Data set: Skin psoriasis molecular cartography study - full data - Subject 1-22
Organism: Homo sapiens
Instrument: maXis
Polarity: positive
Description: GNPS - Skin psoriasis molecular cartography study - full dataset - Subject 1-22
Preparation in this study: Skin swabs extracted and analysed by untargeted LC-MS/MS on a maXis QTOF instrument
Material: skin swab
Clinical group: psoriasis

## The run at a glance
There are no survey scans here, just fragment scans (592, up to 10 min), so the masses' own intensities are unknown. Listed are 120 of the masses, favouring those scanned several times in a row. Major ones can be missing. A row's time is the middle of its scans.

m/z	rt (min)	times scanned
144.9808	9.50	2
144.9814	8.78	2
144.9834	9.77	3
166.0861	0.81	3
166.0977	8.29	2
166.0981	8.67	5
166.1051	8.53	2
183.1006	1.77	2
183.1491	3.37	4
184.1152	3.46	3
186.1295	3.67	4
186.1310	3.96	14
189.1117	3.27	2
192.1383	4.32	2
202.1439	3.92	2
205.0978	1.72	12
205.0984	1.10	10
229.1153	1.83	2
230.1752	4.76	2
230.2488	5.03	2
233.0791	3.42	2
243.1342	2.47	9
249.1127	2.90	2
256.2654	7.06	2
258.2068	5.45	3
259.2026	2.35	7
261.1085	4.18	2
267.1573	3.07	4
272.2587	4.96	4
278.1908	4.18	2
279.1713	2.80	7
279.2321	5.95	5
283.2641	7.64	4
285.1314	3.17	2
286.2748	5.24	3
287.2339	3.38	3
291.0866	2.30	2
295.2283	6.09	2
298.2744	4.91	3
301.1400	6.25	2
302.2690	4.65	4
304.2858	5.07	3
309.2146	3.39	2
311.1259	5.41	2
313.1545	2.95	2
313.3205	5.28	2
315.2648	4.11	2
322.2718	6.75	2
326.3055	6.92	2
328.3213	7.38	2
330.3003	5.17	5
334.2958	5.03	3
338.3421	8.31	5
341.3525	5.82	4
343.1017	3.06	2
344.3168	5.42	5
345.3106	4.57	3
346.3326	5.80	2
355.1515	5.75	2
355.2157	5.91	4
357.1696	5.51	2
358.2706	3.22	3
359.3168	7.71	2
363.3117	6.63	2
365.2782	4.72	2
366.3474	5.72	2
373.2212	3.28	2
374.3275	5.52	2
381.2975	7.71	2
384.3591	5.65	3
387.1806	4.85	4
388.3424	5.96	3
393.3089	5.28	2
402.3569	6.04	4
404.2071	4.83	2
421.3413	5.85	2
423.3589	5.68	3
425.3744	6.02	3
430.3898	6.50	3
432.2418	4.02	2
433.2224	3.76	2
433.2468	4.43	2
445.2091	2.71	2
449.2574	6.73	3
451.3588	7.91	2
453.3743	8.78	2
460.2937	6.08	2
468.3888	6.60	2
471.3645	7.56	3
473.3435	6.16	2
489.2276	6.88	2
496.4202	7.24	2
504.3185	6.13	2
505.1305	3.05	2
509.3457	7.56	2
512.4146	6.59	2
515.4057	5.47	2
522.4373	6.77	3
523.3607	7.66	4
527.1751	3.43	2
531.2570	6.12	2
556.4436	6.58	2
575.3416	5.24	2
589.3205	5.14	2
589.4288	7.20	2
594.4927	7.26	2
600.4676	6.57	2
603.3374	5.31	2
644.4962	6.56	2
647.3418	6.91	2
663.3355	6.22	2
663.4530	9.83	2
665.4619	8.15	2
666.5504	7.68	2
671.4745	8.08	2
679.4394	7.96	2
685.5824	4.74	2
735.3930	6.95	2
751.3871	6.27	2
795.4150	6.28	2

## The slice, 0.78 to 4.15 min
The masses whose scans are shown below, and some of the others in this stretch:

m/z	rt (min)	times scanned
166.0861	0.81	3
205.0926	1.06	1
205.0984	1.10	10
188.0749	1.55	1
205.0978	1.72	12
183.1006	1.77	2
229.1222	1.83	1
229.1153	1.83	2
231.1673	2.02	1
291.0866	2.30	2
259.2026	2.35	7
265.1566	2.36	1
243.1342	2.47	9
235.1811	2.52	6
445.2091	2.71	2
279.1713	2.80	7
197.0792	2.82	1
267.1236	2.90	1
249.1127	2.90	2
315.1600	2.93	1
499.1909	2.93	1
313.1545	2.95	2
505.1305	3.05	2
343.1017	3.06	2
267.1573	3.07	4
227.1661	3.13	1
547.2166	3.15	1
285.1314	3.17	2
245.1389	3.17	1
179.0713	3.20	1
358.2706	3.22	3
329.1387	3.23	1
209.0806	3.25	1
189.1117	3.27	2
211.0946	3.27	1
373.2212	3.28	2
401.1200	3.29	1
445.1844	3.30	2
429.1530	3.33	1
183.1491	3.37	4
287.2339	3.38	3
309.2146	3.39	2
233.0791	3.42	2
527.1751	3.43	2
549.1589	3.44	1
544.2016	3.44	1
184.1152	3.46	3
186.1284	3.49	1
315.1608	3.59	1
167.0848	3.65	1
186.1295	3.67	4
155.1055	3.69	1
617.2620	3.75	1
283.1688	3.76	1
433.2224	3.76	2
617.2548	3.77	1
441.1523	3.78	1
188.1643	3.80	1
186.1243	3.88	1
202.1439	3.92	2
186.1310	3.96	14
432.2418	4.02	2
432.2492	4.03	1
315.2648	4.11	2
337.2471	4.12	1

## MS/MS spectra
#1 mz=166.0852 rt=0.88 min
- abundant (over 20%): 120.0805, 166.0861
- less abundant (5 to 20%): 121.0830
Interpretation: Ion formula C9H12NO2+; adduct and structure open. Estimated probability 1.00.
Peak assignments:
  120.0805: C8H10N+ (CH2O2 lost)
  166.0861: C9H12NO2+ (precursor)

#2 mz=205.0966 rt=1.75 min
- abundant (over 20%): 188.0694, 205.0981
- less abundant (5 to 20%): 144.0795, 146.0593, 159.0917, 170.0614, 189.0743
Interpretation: Likely Tryptophan, NC(Cc1c[nH]c2ccccc12)C(=O)O (C11H12N2O2, [M+H]+). Estimated probability 0.82.
Chance of each structure for C11H12N2O2 [M+H]+:
  Tryptophan, NC(Cc1c[nH]c2ccccc12)C(=O)O: 82%
  other: 18%
Peak assignments:
  144.0795: C10H10N+ (CH3NO2 lost)
  146.0593: C9H8NO+ (C2H5NO lost)
  159.0917: C10H11N2+ tryptophan immonium
  188.0694: C11H10NO2+ (NH3 lost)
  205.0981: C11H13N2O2+ (precursor)

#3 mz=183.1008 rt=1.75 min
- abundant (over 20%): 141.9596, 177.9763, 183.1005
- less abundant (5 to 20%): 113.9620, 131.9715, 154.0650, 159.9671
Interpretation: Ion formula probably C10H15O3+. This scan alone may not settle the call.

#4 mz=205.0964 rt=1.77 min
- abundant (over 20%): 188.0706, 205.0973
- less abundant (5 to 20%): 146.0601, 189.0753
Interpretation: Likely Tryptophan, NC(Cc1c[nH]c2ccccc12)C(=O)O (C11H12N2O2, [M+H]+). Estimated probability 0.82. Class: Indoles and derivatives.
Chance of each structure for C11H12N2O2 [M+H]+:
  Tryptophan, NC(Cc1c[nH]c2ccccc12)C(=O)O: 82%
  other: 18%
Peak assignments:
  146.0601: C9H8NO+ (C2H5NO lost)
  188.0706: C11H10NO2+ (NH3 lost)
  205.0973: C11H13N2O2+ (precursor)

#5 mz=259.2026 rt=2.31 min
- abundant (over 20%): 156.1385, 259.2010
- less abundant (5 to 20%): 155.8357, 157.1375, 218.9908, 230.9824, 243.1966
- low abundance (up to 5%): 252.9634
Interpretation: Ion C13H27N2O3+, likely [M+H]+ of C13H26N2O3; structure open. This scan alone may not settle the call. Estimated probability 0.76.
Peak assignments:
  156.1385: C9H18NO+
  259.2010: C13H27N2O3+ (precursor)

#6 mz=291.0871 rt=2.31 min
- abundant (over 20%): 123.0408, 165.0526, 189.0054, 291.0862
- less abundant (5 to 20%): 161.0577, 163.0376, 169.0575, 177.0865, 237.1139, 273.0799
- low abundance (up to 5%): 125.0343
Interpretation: Ion formula C15H15O6+; adduct and structure open. This scan alone may not settle the call. Much of the strong signal is not assigned to this ion.

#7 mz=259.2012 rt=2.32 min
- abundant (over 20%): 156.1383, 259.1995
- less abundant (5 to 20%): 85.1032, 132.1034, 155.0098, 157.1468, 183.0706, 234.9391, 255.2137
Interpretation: Ion formula probably C13H27N2O3+. Estimated probability 0.56.
Peak assignments:
  156.1383: C9H18NO+
  259.1995: C13H27N2O3+ (precursor)

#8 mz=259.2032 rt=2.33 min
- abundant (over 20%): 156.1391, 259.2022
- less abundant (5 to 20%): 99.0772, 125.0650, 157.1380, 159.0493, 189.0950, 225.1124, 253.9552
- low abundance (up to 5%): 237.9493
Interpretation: Ion C13H27N2O3+, likely [M+H]+ of C13H26N2O3; structure open. This scan alone may not settle the call. Estimated probability 0.77.
Peak assignments:
  156.1391: C9H18NO+
  259.2022: C13H27N2O3+ (precursor)

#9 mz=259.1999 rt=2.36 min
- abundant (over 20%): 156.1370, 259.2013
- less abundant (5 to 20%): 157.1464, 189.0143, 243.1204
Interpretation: Ion C13H27N2O3+, likely [M+H]+ of C13H26N2O3; structure open. Estimated probability 0.83. Class: Carboxylic acids and derivatives.
Peak assignments:
  156.1370: C9H18NO+
  259.2013: C13H27N2O3+ (precursor)

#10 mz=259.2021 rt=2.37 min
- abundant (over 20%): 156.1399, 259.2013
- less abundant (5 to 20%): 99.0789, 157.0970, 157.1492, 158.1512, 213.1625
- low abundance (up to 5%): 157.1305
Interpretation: Ion formula probably C13H27N2O3+. This scan alone may not settle the call. Much of the strong signal is not assigned to this ion.

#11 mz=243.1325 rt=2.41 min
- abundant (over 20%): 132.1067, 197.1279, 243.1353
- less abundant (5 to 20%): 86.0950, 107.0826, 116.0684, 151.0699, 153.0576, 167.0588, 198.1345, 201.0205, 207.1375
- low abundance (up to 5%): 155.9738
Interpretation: Ion formula probably C11H19N2O4+. Estimated probability 0.63.
Chance of each structure for C11H18N2O4 [M+H]+:
  Pyroglutamylleucine, CC(C)CC(NC(=O)C1CCC(=O)N1)C(=O)O: 35%
  PyroglutamylIsoleucine, CCC(C)C(NC(=O)C1CCC(=O)N1)C(=O)O: 7%
  2-[(5-oxopyrrolidine-2-carbonyl)amino]hexanoic acid, CCCCC(NC(=O)C1CCC(=O)N1)C(=O)O: 4%
  other: 54%
Peak assignments:
  107.0826: C3H11N2O2+
  153.0576: C11H7N+•
  167.0588: C8H9NO3+•
  197.1279: C10H17N2O2+ (CH2O2 lost)
  243.1353: C11H19N2O4+ (precursor)

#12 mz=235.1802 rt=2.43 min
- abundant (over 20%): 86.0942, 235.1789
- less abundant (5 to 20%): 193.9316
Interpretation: Ion formula C14H23N2O+; adduct and structure open. This scan alone may not settle the call.

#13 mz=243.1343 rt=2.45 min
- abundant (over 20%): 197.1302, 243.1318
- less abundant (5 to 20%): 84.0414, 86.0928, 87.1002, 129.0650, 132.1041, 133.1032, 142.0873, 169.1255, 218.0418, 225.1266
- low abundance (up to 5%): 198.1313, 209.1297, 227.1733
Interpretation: Ion formula probably C11H19N2O4+. This scan alone may not settle the call.

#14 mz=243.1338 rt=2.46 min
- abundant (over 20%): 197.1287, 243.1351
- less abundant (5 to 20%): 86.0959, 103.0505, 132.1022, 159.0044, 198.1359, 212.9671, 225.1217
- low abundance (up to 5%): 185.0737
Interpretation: [M+H]+ of C11H18N2O4; a weak lead is Pyroglutamylleucine, CC(C)CC(NC(=O)C1CCC(=O)N1)C(=O)O or something close to it. Estimated probability 0.51. Class: Carboxylic acids and derivatives.
Chance of each structure for C11H18N2O4 [M+H]+:
  Pyroglutamylleucine, CC(C)CC(NC(=O)C1CCC(=O)N1)C(=O)O: 43%
  PyroglutamylIsoleucine, CCC(C)C(NC(=O)C1CCC(=O)N1)C(=O)O: 9%
  other: 48%
Peak assignments:
  86.0959: C5H12N+
  103.0505: C3H7N2O2+
  132.1022: C6H14NO2+
  197.1287: C10H17N2O2+ (CH2O2 lost)
  225.1217: C11H17N2O3+ (H2O lost)
  243.1351: C11H19N2O4+ (precursor)

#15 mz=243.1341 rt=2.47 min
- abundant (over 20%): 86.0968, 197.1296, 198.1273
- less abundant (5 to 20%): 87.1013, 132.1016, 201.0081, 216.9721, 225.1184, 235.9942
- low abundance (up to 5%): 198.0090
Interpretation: Ion C11H19N2O4+, likely [M+H]+ of C11H18N2O4; structure open. This scan alone may not settle the call. Estimated probability 0.86.
Chance of each structure for C11H18N2O4 [M+H]+:
  Pyroglutamylleucine, CC(C)CC(NC(=O)C1CCC(=O)N1)C(=O)O: 32%
  PyroglutamylIsoleucine, CCC(C)C(NC(=O)C1CCC(=O)N1)C(=O)O: 6%
  other: 62%
Peak assignments:
  86.0968: C5H12N+
  132.1016: C6H14NO2+
  197.1296: C10H17N2O2+ (CH2O2 lost)

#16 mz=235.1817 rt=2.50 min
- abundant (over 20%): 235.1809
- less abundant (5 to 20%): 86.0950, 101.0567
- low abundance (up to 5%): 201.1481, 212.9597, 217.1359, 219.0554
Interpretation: Ion formula C14H23N2O+; adduct and structure open. This scan alone may not settle the call.

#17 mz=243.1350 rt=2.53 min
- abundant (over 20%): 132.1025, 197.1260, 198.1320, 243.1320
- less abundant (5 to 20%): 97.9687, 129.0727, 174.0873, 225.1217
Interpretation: Ion formula C11H19N2O4+; adduct and structure open. This scan alone may not settle the call.

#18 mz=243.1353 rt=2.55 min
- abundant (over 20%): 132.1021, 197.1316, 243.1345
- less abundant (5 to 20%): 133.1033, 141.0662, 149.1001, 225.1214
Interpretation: Ion C11H19N2O4+, likely [M+H]+ of C11H18N2O4; structure open.

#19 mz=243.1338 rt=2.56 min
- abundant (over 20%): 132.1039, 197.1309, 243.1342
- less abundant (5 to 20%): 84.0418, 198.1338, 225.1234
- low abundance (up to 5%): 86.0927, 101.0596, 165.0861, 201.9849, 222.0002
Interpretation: Ion formula probably C11H19N2O4+. This scan alone may not settle the call.

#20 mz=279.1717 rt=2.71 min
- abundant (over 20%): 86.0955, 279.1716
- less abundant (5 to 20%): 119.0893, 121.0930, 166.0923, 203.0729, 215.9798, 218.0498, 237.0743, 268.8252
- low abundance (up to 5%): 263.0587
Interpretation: Ion formula C15H23N2O3+; adduct and structure open. This scan alone may not settle the call.

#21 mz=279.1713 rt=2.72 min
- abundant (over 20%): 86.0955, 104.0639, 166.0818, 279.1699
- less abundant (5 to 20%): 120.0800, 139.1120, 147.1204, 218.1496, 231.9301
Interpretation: Ion C15H23N2O3+, likely [M+H]+ of C15H22N2O3; structure open.

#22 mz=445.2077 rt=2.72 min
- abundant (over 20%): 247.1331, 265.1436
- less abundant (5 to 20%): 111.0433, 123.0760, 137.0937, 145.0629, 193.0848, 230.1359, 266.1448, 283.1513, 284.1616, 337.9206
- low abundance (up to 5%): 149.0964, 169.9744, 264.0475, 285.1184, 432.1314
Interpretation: Ion C21H33O10+, likely [M+H]+ of C21H32O10; structure open. Estimated probability 0.84.
Chance of each structure for C21H32O10 [M+H]+:
  dihydrophaseic acid 4-O-glucoside, CC(C=CC1(O)C2(C)COC1(C)CC(OC1OC(CO)C(O)C(O)C1O)C2)=CC(=O)O: 36%
  other: 64%
Peak assignments:
  111.0433: C6H7O2+
  149.0964: C10H13O+
  193.0848: C11H13O3+
  247.1331: C15H19O3+
  265.1436: C15H21O4+
  285.1184: C10H21O9+

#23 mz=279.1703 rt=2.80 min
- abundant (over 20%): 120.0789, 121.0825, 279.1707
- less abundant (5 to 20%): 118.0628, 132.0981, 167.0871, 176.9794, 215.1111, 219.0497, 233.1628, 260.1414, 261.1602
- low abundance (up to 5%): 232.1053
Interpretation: Ion formula C15H23N2O3+; adduct and structure open. Estimated probability 0.91. Class: Carboxylic acids and derivatives. This scan alone may not settle the call.
Peak assignments:
  233.1628: C14H21N2O+ (CH2O2 lost)
  261.1602: C15H21N2O2+ (H2O lost)
  279.1707: C15H23N2O3+ (precursor)

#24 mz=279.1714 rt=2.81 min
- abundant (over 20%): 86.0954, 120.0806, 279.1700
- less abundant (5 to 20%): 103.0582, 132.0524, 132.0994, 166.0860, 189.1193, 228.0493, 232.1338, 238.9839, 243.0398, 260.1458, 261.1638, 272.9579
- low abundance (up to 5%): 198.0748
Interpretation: Ion C15H23N2O3+, likely [M+H]+ of C15H22N2O3; structure open. This scan alone may not settle the call. Estimated probability 0.80.
Peak assignments:
  86.0954: C5H12N+
  120.0806: C8H10N+
  166.0860: C9H12NO2+
  232.1338: C14H18NO2+ (CH5NO lost)
  279.1700: C15H23N2O3+ (precursor)

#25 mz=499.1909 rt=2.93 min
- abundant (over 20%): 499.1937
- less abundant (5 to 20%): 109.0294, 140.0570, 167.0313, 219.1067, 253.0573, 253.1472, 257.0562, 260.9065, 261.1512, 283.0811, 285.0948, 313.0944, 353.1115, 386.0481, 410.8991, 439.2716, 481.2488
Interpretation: Ion formula probably C25H32NaO9+. Another ion of the same compound would help confirm this.

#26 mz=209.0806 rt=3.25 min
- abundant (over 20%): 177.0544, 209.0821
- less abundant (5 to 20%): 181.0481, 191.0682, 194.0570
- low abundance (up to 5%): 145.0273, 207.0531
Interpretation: Ion C11H13O4+, likely [M+H]+ of C11H12O4; structure open. Estimated probability 0.98.
Chance of each structure for C11H12O4 [M+H]+:
  Methyl ferulate, COC(=O)C=Cc1ccc(O)c(OC)c1: 35%
  Sinapaldehyde, COc1cc(C=CC=O)cc(OC)c1O: 4%
  other: 61%
Peak assignments:
  145.0273: C9H5O2+
  177.0544: C10H9O3+ (CH4O lost)
  181.0481: C9H9O4+ (C2H4 lost)
  194.0570: C10H10O4+•
  209.0821: C11H13O4+ (precursor)

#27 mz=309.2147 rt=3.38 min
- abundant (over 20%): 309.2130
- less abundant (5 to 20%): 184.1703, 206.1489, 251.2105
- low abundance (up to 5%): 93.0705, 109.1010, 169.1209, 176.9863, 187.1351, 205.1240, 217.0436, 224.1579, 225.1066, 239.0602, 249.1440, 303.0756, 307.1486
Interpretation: [M+Na]+ of C15H30N2O3; best candidate, uncertain: carboxymethyl-dimethyl-[3-(octanoylamino)propyl]azanium, CCCCCCCC(=O)NCCC[N+](C)(C)CC(=O)[O-]. Estimated probability 0.67.
Chance of each structure for C15H30N2O3 [M+Na]+:
  carboxymethyl-dimethyl-[3-(octanoylamino)propyl]azanium, CCCCCCCC(=O)NCCC[N+](C)(C)CC(=O)[O-]: 67%
  other: 33%
Peak assignments:
  93.0705: C7H9+
  109.1010: C8H13+
  184.1703: C11H22NO+
  187.1351: C13H17N+•
  249.1440: C13H22NaO3+ (C2H8N2 lost)
  309.2130: C15H30N2NaO3+ (precursor)

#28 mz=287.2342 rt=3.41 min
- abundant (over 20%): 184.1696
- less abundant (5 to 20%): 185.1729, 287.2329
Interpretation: Comes out with scan 27, and together they fit one molecule, C15H30N2O3, as [M+Na]+ there and [M+H]+ here. Likely carboxymethyl-dimethyl-[3-(octanoylamino)propyl]azanium, CCCCCCCC(=O)NCCC[N+](C)(C)CC(=O)[O-] (C15H30N2O3, [M+H]+). Estimated probability 0.82.
Chance of each structure for C15H30N2O3 [M+H]+:
  carboxymethyl-dimethyl-[3-(octanoylamino)propyl]azanium, CCCCCCCC(=O)NCCC[N+](C)(C)CC(=O)[O-]: 82%
  other: 18%
Peak assignments:
  184.1696: C11H22NO+ (*CCCNC(=O)CCCCCCC)
  287.2329: C15H31N2O3+ (precursor)

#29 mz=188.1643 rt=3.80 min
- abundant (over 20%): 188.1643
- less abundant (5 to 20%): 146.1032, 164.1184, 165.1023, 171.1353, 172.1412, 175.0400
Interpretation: Ion formula probably C10H22NO2+.

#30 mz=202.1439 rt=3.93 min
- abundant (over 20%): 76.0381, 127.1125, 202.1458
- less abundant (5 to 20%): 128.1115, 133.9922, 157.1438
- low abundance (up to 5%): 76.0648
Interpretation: Mass differences fit C2H5NO2 to 127.1125. Fragments with one fitting formula: 127.1125 C8H15O+, 76.0381 C2H6NO2+. Candidate ion formulas, none certain: C10H20NO3+ 0.31. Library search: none.

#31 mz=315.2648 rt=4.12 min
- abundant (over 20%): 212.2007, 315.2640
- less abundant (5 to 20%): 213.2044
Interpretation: [M+H]+ of C17H34N2O3; best candidate, uncertain: 2-[3-(decanoylamino)propyl-dimethylazaniumyl]acetate, CCCCCCCCCC(=O)NCCC[N+](C)(C)CC(=O)[O-]. Estimated probability 0.54.
Chance of each structure for C17H34N2O3 [M+H]+:
  2-[3-(decanoylamino)propyl-dimethylazaniumyl]acetate, CCCCCCCCCC(=O)NCCC[N+](C)(C)CC(=O)[O-]: 54%
  other: 46%
Peak assignments:
  212.2007: C13H26NO+
  315.2640: C17H35N2O3+ (precursor)

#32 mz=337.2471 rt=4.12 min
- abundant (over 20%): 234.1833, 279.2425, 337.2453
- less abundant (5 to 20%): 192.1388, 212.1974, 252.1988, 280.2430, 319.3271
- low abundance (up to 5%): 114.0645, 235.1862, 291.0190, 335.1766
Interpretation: Appears at about the same time as scan 31, and together they fit one molecule, C17H34N2O3, as [M+H]+ there and [M+Na]+ here. So this ion is probably C17H34N2NaO3+.

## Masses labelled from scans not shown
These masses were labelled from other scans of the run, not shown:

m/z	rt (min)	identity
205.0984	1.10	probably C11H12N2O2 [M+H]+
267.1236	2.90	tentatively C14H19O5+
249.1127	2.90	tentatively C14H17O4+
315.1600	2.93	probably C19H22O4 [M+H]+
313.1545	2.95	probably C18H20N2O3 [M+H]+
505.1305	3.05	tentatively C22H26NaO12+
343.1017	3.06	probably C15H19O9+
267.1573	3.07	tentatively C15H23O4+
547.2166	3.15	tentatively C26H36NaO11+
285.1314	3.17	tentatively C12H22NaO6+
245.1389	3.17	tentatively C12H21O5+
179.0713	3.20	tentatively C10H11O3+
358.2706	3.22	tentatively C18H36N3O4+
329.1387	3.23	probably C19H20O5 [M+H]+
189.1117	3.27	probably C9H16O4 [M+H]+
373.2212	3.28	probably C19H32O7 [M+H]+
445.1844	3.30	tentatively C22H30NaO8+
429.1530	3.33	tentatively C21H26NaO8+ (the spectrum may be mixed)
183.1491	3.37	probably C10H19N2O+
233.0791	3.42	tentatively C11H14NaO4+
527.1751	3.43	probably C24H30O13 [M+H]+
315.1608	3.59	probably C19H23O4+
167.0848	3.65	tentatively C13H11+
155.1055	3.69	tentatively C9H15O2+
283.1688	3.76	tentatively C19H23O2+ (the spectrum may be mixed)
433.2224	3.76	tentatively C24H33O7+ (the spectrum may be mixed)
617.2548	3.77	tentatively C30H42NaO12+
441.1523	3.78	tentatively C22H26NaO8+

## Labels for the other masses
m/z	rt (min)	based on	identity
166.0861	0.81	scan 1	C9H12NO2+
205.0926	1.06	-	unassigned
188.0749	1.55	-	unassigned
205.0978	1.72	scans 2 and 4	likely Tryptophan, C11H12N2O2 [M+H]+
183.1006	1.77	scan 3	tentatively C10H15O3+
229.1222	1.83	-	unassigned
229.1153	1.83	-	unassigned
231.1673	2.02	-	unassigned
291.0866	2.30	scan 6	probably C15H15O6+ (the spectrum may be mixed)
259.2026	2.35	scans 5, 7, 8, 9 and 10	probably C13H26N2O3 [M+H]+
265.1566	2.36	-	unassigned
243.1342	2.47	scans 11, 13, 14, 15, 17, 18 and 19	tentatively Pyroglutamylleucine or an isomer, C11H18N2O4 [M+H]+
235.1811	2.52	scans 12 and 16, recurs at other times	probably C14H23N2O+ (perhaps background, or a peak's tail)
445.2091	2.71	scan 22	probably C21H32O10 [M+H]+
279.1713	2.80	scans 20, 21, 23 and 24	probably C15H22N2O3 [M+H]+
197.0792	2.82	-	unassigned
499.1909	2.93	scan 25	tentatively C25H32NaO9+
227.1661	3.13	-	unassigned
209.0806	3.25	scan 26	probably C11H12O4 [M+H]+
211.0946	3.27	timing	probably [M+Na]+ of the molecule that gives 189.1117 (C9H16O4)
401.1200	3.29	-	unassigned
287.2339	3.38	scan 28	likely carboxymethyl-dimethyl-[3-(octanoylamino)propyl]azanium, C15H30N2O3 [M+H]+, usually a lab contaminant
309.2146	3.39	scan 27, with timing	probably [M+Na]+ of the molecule that gives 287.2339 (C15H30N2O3), usually a lab contaminant
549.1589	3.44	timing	probably [M+Na]+ of the molecule that gives 527.1751 (C24H30O13)
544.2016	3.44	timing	probably [M+NH4]+ of the molecule that gives 527.1751 (C24H30O13)
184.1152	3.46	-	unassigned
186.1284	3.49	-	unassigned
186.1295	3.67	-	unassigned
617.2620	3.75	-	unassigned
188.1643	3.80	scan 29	tentatively C10H22NO2+
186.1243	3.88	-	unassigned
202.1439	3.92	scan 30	unassigned
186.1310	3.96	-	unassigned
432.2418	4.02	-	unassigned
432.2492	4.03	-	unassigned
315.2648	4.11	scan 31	tentatively 2-[3-(decanoylamino)propyl-dimethylazaniumyl]acetate, C17H34N2O3 [M+H]+, usually a lab contaminant
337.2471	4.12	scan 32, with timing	probably [M+Na]+ of the molecule that gives 315.2648 (C17H34N2O3), usually a lab contaminant

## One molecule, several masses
- At 3.27 min, 2 masses probably come from one molecule, C9H16O4: 189.1117 [M+H]+ and 211.0946 [M+Na]+.
- At 3.38 min, 2 masses probably come from one molecule, likely carboxymethyl-dimethyl-[3-(octanoylamino)propyl]azanium (C15H30N2O3), usually a lab contaminant: 287.2339 [M+H]+ and 309.2146 [M+Na]+.
- At 3.43 min, 3 masses probably come from one molecule, C24H30O13: 527.1751 [M+H]+, 549.1589 [M+Na]+ and 544.2016 [M+NH4]+.
- At 4.11 min, 2 masses probably come from one molecule, tentatively 2-[3-(decanoylamino)propyl-dimethylazaniumyl]acetate (C17H34N2O3), usually a lab contaminant: 315.2648 [M+H]+ and 337.2471 [M+Na]+.